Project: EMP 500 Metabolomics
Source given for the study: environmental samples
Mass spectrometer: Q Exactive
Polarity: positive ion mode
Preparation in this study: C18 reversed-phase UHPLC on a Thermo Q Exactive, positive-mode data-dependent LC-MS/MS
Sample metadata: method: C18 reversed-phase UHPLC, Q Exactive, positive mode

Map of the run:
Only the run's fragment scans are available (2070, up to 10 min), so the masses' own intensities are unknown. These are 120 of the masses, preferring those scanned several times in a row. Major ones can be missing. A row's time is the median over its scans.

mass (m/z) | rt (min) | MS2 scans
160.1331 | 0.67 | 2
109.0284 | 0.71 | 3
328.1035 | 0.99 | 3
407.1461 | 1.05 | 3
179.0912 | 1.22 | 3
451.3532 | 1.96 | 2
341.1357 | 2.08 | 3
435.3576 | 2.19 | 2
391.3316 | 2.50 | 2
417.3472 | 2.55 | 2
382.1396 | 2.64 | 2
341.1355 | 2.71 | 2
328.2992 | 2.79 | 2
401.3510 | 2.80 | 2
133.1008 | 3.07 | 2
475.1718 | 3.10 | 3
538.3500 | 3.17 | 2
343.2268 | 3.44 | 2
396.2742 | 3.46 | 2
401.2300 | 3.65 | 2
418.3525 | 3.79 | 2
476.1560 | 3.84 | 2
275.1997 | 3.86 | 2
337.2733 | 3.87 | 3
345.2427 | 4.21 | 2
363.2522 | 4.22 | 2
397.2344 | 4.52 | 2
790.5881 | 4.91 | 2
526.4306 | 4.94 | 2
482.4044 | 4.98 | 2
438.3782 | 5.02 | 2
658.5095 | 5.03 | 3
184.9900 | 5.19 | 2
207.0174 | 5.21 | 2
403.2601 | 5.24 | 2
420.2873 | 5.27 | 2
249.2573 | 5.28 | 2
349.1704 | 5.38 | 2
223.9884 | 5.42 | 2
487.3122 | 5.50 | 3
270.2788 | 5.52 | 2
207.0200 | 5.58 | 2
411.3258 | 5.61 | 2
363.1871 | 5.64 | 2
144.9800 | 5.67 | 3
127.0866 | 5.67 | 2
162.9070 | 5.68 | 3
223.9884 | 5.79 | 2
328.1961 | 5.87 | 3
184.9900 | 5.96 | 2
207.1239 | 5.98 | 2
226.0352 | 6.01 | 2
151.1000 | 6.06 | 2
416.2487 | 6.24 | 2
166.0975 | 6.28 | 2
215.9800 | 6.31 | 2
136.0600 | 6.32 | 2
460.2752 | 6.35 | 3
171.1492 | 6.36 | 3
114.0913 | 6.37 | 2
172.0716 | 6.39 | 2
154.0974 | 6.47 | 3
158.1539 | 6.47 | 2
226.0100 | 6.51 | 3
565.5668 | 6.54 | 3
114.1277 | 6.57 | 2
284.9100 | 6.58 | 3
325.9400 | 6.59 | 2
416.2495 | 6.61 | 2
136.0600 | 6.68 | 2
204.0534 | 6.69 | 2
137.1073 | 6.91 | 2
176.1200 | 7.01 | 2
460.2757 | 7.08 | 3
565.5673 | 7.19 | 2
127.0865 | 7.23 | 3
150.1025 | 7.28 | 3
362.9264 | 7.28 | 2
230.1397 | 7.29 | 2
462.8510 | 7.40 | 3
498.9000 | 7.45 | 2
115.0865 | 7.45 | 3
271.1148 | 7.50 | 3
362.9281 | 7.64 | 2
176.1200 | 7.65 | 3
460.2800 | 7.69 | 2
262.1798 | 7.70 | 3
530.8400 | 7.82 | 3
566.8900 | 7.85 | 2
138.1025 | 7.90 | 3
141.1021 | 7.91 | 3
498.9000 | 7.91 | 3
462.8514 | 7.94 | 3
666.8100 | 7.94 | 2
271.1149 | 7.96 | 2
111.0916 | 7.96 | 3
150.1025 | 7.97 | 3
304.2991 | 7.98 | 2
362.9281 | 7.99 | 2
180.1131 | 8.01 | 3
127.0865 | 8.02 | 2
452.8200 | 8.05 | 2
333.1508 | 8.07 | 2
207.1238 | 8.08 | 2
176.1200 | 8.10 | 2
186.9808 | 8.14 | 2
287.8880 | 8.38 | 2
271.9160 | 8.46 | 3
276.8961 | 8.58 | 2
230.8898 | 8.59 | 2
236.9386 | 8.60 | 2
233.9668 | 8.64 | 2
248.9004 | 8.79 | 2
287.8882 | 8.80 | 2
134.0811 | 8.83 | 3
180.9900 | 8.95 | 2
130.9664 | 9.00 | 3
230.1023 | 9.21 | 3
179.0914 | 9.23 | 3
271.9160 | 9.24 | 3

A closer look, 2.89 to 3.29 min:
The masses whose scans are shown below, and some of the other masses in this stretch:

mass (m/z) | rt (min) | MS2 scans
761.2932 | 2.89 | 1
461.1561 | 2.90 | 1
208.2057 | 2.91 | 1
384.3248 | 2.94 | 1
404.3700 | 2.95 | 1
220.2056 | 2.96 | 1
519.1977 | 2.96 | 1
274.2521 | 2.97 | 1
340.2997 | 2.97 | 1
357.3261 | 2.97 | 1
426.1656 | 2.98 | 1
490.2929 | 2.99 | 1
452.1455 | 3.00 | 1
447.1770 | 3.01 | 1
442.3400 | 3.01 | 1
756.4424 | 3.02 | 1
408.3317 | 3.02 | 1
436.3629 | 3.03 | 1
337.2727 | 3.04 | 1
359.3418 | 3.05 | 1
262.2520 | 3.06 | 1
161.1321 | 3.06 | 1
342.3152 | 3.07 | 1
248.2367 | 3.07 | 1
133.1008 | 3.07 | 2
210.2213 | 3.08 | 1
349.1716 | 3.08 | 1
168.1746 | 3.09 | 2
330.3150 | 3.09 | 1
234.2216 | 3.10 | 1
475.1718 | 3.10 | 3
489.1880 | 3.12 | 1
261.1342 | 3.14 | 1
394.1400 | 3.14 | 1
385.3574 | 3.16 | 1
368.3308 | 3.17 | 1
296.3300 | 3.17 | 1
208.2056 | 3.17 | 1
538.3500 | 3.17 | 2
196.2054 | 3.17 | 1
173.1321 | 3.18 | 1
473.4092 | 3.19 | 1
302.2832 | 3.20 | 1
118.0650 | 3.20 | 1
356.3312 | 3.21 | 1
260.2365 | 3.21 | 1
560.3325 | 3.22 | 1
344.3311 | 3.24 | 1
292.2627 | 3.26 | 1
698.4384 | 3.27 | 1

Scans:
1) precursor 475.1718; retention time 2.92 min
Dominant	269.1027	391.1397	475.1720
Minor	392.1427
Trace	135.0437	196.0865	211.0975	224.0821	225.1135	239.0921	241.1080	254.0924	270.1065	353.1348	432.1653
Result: Unknown.

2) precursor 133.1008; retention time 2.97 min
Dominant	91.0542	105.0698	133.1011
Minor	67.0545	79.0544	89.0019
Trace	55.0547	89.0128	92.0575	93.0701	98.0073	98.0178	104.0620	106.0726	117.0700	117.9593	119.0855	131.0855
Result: Composition C10H13+; not identified further. (p = 1.00).
Peaks:
67.0545 C5H7+ loss of C5H6
79.0544 C6H7+ loss of C4H6
91.0542 C7H7+ loss of C3H6
105.0698 C8H9+ loss of C2H4
133.1011 precursor

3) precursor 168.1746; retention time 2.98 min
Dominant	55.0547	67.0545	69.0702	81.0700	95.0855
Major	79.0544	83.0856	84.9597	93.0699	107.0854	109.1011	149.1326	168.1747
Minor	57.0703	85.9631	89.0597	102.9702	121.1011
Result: Composition C11H22N+; not identified further. (p = 1.00).
Peaks:
55.0547 C4H7+
57.0703 C4H9+
67.0545 C5H7+
69.0702 C5H9+ loss of C6H13N
79.0544 C6H7+
81.0700 C6H9+ loss of C5H13N
83.0856 C6H11+ loss of C5H11N
95.0855 C7H11+ loss of C4H11N
109.1011 C8H13+ loss of C3H9N
168.1747 precursor

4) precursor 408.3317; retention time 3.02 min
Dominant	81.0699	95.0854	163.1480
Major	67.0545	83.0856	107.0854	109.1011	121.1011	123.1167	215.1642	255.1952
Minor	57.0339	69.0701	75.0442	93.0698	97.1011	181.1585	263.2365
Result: Tentative formulas, best first: C21H46NO6+, score 0.65. If right, neutral C21H42O6, [M+NH4]+. Assuming C21H46NO6+: peaks explained: 263.2365 C18H31O+, 215.1642 C12H23O3+, 181.1585 C12H21O+, 163.1480 C12H19+, 123.1167 C9H15+, 121.1011 C9H13+, 109.1011 C8H13+, 107.0854 C8H11+, 97.1011 C7H13+, 95.0854 C7H11+, 93.0698 C7H9+, 83.0856 C6H11+, 81.0699 C6H9+, 75.0442 C3H7O2+, 69.0701 C5H9+, 67.0545 C5H7+, 57.0339 C3H5O+. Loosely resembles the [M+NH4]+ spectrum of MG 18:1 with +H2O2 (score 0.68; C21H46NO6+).

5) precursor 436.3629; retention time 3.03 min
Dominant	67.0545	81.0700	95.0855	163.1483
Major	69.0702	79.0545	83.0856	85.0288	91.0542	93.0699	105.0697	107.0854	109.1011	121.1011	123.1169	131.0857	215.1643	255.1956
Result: Tentative formulas, best first: C23H50NO6+, score 0.78. Assuming C23H50NO6+: assigned ions: 215.1643 C12H23O3+, 163.1483 C12H19+, 131.0857 C10H11+, 123.1169 C9H15+, 121.1011 C9H13+, 109.1011 C8H13+, 107.0854 C8H11+, 105.0697 C8H9+, 95.0855 C7H11+, 93.0699 C7H9+, 91.0542 C7H7+, 85.0288 C4H5O2+, 83.0856 C6H11+, 81.0700 C6H9+, 79.0545 C6H7+, 69.0702 C5H9+, 67.0545 C5H7+.

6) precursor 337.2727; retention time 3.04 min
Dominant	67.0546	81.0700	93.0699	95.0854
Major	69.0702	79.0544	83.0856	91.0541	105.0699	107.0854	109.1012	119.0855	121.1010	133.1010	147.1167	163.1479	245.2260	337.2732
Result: Composition C21H37O3+; not identified further. (p = 1.00).
Peaks:
67.0546 C5H7+
69.0702 C5H9+
79.0544 C6H7+
81.0700 C6H9+
83.0856 C6H11+
91.0541 C7H7+
93.0699 C7H9+
95.0854 C7H11+
105.0699 C8H9+
107.0854 C8H11+
109.1012 C8H13+
119.0855 C9H11+
121.1010 C9H13+
133.1010 C10H13+
147.1167 C11H15+
163.1479 C12H19+
245.2260 C18H29+ loss of C3H8O3
337.2732 precursor

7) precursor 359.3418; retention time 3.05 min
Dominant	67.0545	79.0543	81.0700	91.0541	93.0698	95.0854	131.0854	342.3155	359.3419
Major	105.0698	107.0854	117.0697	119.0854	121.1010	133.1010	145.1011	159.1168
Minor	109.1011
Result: C24H43N2+; most likely C24H42N2 as [M+H]+. No structure assigned. (p = 0.87).
Peaks:
67.0545 C5H7+
79.0543 C6H7+
81.0700 C6H9+
91.0541 C7H7+
93.0698 C7H9+
95.0854 C7H11+
105.0698 C8H9+
107.0854 C8H11+
109.1011 C8H13+
117.0697 C9H9+
119.0854 C9H11+
121.1010 C9H13+
131.0854 C10H11+
133.1010 C10H13+
145.1011 C11H13+
159.1168 C12H15+
342.3155 C24H40N+ loss of NH3
359.3419 precursor

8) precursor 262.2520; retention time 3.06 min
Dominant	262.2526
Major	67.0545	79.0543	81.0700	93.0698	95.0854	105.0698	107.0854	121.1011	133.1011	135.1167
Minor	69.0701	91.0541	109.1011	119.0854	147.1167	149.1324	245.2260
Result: Composition C18H32N+; not identified further. (p = 0.99).
Peaks:
67.0545 C5H7+
69.0701 C5H9+
79.0543 C6H7+
81.0700 C6H9+
91.0541 C7H7+
93.0698 C7H9+
95.0854 C7H11+
105.0698 C8H9+
107.0854 C8H11+
109.1011 C8H13+
119.0854 C9H11+
121.1011 C9H13+
133.1011 C10H13+
135.1167 C10H15+
147.1167 C11H15+
149.1324 C11H17+
245.2260 C18H29+ loss of NH3
262.2526 precursor

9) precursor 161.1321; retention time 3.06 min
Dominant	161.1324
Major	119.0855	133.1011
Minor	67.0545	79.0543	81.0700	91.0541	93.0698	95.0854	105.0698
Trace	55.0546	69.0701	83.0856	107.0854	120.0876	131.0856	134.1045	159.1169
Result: Composition C12H17+; not identified further. (p = 0.99).
Peaks:
67.0545 C5H7+ loss of C7H10
69.0701 C5H9+ loss of C7H8
79.0543 C6H7+ loss of C6H10
81.0700 C6H9+ loss of C6H8
91.0541 C7H7+ loss of C5H10
93.0698 C7H9+ loss of C5H8
95.0854 C7H11+ loss of C5H6
105.0698 C8H9+ loss of C4H8
107.0854 C8H11+ loss of C4H6
119.0855 C9H11+ loss of C3H6
133.1011 C10H13+ loss of C2H4
161.1324 precursor

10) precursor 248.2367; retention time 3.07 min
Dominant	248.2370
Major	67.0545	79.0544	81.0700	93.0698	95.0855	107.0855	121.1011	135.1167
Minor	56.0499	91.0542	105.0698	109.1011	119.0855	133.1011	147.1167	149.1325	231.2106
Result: Composition C17H30N+; not identified further. (p = 1.00).
Peaks:
56.0499 C3H6N+
67.0545 C5H7+
79.0544 C6H7+
81.0700 C6H9+
91.0542 C7H7+
93.0698 C7H9+
95.0855 C7H11+
105.0698 C8H9+
107.0855 C8H11+
109.1011 C8H13+
119.0855 C9H11+
121.1011 C9H13+
133.1011 C10H13+
135.1167 C10H15+
147.1167 C11H15+
149.1325 C11H17+ loss of C6H13N
231.2106 C17H27+ loss of NH3
248.2370 precursor

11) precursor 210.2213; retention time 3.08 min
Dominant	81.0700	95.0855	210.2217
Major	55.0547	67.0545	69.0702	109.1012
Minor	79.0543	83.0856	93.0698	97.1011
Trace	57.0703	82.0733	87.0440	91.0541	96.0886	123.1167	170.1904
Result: Composition C14H28N+; not identified further. (p = 1.00).
Peaks:
55.0547 C4H7+
67.0545 C5H7+
69.0702 C5H9+
79.0543 C6H7+
81.0700 C6H9+
83.0856 C6H11+
93.0698 C7H9+
95.0855 C7H11+
97.1011 C7H13+
109.1012 C8H13+
123.1167 C9H15+ loss of C5H13N
170.1904 C11H24N+ loss of C3H4
210.2217 precursor

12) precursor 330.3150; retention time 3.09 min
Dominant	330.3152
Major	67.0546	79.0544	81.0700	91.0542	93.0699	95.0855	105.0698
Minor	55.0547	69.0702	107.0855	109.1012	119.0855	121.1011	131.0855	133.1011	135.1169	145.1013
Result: Best ion formula, uncertain: C23H40N+. (p = 0.78).
Peaks:
55.0547 C4H7+
67.0546 C5H7+
69.0702 C5H9+
79.0544 C6H7+
81.0700 C6H9+
91.0542 C7H7+
93.0699 C7H9+
95.0855 C7H11+
105.0698 C8H9+
107.0855 C8H11+
109.1012 C8H13+
119.0855 C9H11+
121.1011 C9H13+
131.0855 C10H11+
133.1011 C10H13+
135.1169 C10H15+
145.1013 C11H13+
330.3152 precursor

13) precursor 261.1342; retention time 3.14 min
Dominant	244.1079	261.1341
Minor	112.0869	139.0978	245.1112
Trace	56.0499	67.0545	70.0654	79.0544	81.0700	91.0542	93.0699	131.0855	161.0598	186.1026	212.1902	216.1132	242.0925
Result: C13H17N4O2+; most likely C13H16N4O2 as [M+H]+. No structure assigned. (p = 0.84). Class: Benzodioxoles.
Peaks:
112.0869 C5H10N3+
139.0978 C6H11N4+
244.1079 C13H14N3O2+ loss of NH3
261.1341 precursor

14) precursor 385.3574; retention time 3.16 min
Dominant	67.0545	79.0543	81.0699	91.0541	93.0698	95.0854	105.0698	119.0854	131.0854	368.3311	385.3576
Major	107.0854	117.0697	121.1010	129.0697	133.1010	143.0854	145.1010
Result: C26H45N2+; most likely C26H44N2 as [M+H]+. No structure assigned. (p = 0.82).
Peaks:
67.0545 C5H7+
79.0543 C6H7+
81.0699 C6H9+
91.0541 C7H7+
93.0698 C7H9+
95.0854 C7H11+
105.0698 C8H9+
107.0854 C8H11+
117.0697 C9H9+
119.0854 C9H11+
121.1010 C9H13+
129.0697 C10H9+
131.0854 C10H11+
133.1010 C10H13+
143.0854 C11H11+
145.1010 C11H13+
368.3311 C26H42N+ loss of NH3
385.3576 precursor

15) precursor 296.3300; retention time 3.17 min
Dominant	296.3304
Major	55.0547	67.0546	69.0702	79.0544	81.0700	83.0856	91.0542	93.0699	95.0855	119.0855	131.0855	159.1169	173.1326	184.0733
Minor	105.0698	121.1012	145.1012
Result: By mass alone: 95.0855 C7H11+, 93.0699 C7H9+, 91.0542 C7H7+, 83.0856 C6H11+, 81.0700 C6H9+, 79.0544 C6H7+, 69.0702 C5H9+, 67.0546 C5H7+, 55.0547 C4H7+. Often a marker: 91.0542 (benzyl or tropylium); isomers are possible.

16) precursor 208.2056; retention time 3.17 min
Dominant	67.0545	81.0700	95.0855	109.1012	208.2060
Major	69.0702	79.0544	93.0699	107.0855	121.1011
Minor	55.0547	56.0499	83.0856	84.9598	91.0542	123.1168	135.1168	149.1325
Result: C14H26N+; most likely C14H25N as [M+H]+. No structure assigned. (p = 0.72).
Peaks:
55.0547 C4H7+
56.0499 C3H6N+
67.0545 C5H7+
69.0702 C5H9+
79.0544 C6H7+
81.0700 C6H9+
83.0856 C6H11+
91.0542 C7H7+
93.0699 C7H9+
95.0855 C7H11+
107.0855 C8H11+
109.1012 C8H13+ loss of C6H13N
121.1011 C9H13+ loss of C5H13N
123.1168 C9H15+ loss of C5H11N
135.1168 C10H15+ loss of C4H11N
149.1325 C11H17+ loss of C3H9N
208.2060 precursor

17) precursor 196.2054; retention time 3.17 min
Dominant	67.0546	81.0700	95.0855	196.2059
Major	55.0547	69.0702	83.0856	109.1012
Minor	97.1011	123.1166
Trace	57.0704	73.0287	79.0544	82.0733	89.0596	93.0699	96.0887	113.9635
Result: Composition C13H26N+; not identified further. (p = 1.00).
Peaks:
55.0547 C4H7+
67.0546 C5H7+
69.0702 C5H9+
79.0544 C6H7+
81.0700 C6H9+
83.0856 C6H11+
93.0699 C7H9+
95.0855 C7H11+
97.1011 C7H13+ loss of C6H13N
109.1012 C8H13+ loss of C5H13N
123.1166 C9H15+ loss of C4H11N
196.2059 precursor

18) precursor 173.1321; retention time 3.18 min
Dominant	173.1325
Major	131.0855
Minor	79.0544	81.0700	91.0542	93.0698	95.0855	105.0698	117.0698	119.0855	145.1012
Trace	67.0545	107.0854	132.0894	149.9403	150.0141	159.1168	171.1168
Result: Composition C13H17+; not identified further. May be an in-source fragment. (p = 0.99).
Peaks:
67.0545 C5H7+
79.0544 C6H7+ loss of C7H10
81.0700 C6H9+ loss of C7H8
91.0542 C7H7+ loss of C6H10
93.0698 C7H9+ loss of C6H8
95.0855 C7H11+ loss of C6H6
105.0698 C8H9+ loss of C5H8
107.0854 C8H11+ loss of C5H6
117.0698 C9H9+ loss of C4H8
119.0855 C9H11+ loss of C4H6
131.0855 C10H11+ loss of C3H6
145.1012 C11H13+ loss of C2H4
159.1168 C12H15+ loss of CH2
173.1325 precursor

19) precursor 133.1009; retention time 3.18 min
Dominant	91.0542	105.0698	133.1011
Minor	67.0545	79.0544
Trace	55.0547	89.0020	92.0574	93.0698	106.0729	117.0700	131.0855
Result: Composition C10H13+; not identified further. (p = 1.00).
Peaks:
67.0545 C5H7+ loss of C5H6
79.0544 C6H7+ loss of C4H6
91.0542 C7H7+ loss of C3H6
105.0698 C8H9+ loss of C2H4
133.1011 precursor

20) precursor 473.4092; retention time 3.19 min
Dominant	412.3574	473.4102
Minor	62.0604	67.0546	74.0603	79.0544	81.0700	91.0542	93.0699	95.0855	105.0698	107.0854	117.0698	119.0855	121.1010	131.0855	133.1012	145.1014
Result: C30H53N2O2+; most likely C30H52N2O2 as [M+H]+. No structure assigned. (p = 0.82).
Peaks:
62.0604 C2H8NO+
67.0546 C5H7+
74.0603 C3H8NO+
79.0544 C6H7+
81.0700 C6H9+
91.0542 C7H7+
93.0699 C7H9+
95.0855 C7H11+
105.0698 C8H9+
107.0854 C8H11+
117.0698 C9H9+
119.0855 C9H11+
121.1010 C9H13+
131.0855 C10H11+
133.1012 C10H13+
145.1014 C11H13+
412.3574 C28H46NO+ loss of C2H7NO
473.4102 precursor

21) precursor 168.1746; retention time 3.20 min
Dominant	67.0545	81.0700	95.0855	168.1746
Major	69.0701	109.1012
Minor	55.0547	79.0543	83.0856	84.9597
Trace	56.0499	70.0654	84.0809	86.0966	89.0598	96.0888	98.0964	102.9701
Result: Composition C11H22N+; not identified further. (p = 1.00).
Peaks:
55.0547 C4H7+
56.0499 C3H6N+
67.0545 C5H7+
69.0701 C5H9+ loss of C6H13N
79.0543 C6H7+
81.0700 C6H9+ loss of C5H13N
83.0856 C6H11+ loss of C5H11N
95.0855 C7H11+ loss of C4H11N
109.1012 C8H13+ loss of C3H9N
168.1746 precursor

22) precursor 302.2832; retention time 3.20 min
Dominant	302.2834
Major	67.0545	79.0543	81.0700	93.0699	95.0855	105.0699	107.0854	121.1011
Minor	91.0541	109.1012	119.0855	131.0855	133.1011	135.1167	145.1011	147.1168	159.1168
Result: Composition C21H36N+; not identified further. (p = 0.99).
Peaks:
67.0545 C5H7+
79.0543 C6H7+
81.0700 C6H9+
91.0541 C7H7+
93.0699 C7H9+
95.0855 C7H11+
105.0699 C8H9+
107.0854 C8H11+
109.1012 C8H13+
119.0855 C9H11+
121.1011 C9H13+
131.0855 C10H11+
133.1011 C10H13+
135.1167 C10H15+
145.1011 C11H13+
147.1168 C11H15+
159.1168 C12H15+
302.2834 precursor

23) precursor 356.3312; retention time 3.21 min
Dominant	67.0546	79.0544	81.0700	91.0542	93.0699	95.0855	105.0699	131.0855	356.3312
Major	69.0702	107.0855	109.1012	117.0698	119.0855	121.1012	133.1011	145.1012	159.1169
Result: Best ion formula, uncertain: C25H42N+. (p = 0.71).
Peaks:
67.0546 C5H7+
69.0702 C5H9+
79.0544 C6H7+
81.0700 C6H9+
91.0542 C7H7+
93.0699 C7H9+
95.0855 C7H11+
105.0699 C8H9+
107.0855 C8H11+
109.1012 C8H13+
117.0698 C9H9+
119.0855 C9H11+
121.1012 C9H13+
131.0855 C10H11+
133.1011 C10H13+
145.1012 C11H13+
159.1169 C12H15+
356.3312 precursor

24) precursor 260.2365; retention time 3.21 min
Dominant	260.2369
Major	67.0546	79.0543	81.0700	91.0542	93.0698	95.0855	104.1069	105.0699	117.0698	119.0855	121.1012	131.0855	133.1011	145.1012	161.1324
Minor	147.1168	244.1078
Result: Composition C18H30N+; not identified further. (p = 0.99).
Peaks:
67.0546 C5H7+
79.0543 C6H7+
81.0700 C6H9+
91.0542 C7H7+
93.0698 C7H9+
95.0855 C7H11+
105.0699 C8H9+
117.0698 C9H9+
119.0855 C9H11+
121.1012 C9H13+
131.0855 C10H11+
133.1011 C10H13+
145.1012 C11H13+
147.1168 C11H15+
161.1324 C12H17+ loss of C6H13N
260.2369 precursor

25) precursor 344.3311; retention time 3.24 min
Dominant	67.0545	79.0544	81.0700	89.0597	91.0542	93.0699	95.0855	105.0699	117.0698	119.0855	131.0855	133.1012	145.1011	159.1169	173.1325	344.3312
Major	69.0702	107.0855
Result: Composition C24H42N+; not identified further. (p = 0.98).
Peaks:
67.0545 C5H7+
69.0702 C5H9+
79.0544 C6H7+
81.0700 C6H9+
91.0542 C7H7+
93.0699 C7H9+
95.0855 C7H11+
105.0699 C8H9+
107.0855 C8H11+
117.0698 C9H9+
119.0855 C9H11+
131.0855 C10H11+
133.1012 C10H13+
145.1011 C11H13+
159.1169 C12H15+
173.1325 C13H17+
344.3312 precursor

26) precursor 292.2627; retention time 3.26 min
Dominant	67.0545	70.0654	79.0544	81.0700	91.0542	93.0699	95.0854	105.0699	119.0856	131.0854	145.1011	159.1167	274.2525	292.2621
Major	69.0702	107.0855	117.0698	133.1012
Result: Composition C19H34NO+; not identified further. (p = 1.00).
Peaks:
67.0545 C5H7+
69.0702 C5H9+
70.0654 C4H8N+
79.0544 C6H7+
81.0700 C6H9+
91.0542 C7H7+
93.0699 C7H9+
95.0854 C7H11+
105.0699 C8H9+
107.0855 C8H11+
117.0698 C9H9+
119.0856 C9H11+
131.0854 C10H11+
133.1012 C10H13+
145.1011 C11H13+
159.1167 C12H15+
274.2525 C19H32N+ loss of H2O
292.2621 precursor

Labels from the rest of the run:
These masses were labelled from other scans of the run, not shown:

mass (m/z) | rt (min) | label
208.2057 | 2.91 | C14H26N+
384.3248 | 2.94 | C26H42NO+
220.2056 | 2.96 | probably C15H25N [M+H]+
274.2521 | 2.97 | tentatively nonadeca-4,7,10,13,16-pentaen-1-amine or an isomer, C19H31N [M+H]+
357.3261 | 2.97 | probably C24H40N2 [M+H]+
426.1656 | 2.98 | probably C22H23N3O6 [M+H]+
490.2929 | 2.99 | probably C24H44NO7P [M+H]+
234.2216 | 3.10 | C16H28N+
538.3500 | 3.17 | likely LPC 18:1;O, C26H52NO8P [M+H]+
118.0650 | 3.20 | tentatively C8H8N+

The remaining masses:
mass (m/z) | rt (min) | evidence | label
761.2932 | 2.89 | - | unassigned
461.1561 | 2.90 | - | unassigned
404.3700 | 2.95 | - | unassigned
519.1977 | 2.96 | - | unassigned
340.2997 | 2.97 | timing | probably [M+H-NH3]+ of the molecule that gives 357.3261 (C24H40N2)
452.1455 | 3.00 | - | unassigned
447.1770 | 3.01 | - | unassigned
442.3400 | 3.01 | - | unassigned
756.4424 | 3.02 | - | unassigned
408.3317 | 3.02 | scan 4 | unassigned
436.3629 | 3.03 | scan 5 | unassigned
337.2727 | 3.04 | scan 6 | C21H37O3+
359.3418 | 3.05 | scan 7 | probably C24H42N2 [M+H]+
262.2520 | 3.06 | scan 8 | C18H32N+
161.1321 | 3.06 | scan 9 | C12H17+
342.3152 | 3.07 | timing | probably [M+H-NH3]+ of the molecule that gives 359.3418 (C24H42N2)
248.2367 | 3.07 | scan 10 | C17H30N+
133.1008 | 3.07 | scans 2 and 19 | C10H13+
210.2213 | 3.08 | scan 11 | C14H28N+
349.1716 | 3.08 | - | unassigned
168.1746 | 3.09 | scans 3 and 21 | C11H22N+
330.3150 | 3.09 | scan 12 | tentatively C23H40N+
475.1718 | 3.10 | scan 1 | unassigned
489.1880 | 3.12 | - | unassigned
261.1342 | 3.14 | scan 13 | probably C13H16N4O2 [M+H]+
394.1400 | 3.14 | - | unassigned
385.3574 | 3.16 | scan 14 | probably C26H44N2 [M+H]+
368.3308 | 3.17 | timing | probably [M+H-NH3]+ of the molecule that gives 385.3574 (C26H44N2)
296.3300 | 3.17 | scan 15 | unassigned
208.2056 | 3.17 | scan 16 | probably C14H25N [M+H]+
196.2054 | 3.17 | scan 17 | C13H26N+
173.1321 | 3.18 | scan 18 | C13H17+
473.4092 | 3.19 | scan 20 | probably C30H52N2O2 [M+H]+
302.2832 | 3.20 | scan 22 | C21H36N+
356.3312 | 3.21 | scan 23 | tentatively C25H42N+
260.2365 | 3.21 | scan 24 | C18H30N+
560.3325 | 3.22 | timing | probably [M+Na]+ of the molecule that gives 538.3500 (likely LPC 18:1;O)
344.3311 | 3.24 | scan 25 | C24H42N+
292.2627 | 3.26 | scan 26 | C19H34NO+
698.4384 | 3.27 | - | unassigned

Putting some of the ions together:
- At 2.97 min, 2 masses probably come from one molecule, C24H40N2: 357.3261 [M+H]+ and 340.2997 [M+H-NH3]+.
- At 3.05 min, 2 masses probably come from one molecule, C24H42N2: 359.3418 [M+H]+ and 342.3152 [M+H-NH3]+.
- At 3.16 min, 2 masses probably come from one molecule, C26H44N2: 385.3574 [M+H]+ and 368.3308 [M+H-NH3]+.
- At 3.17 min, 2 masses probably come from one molecule, likely LPC 18:1;O (C26H52NO8P): 538.3500 [M+H]+ and 560.3325 [M+Na]+.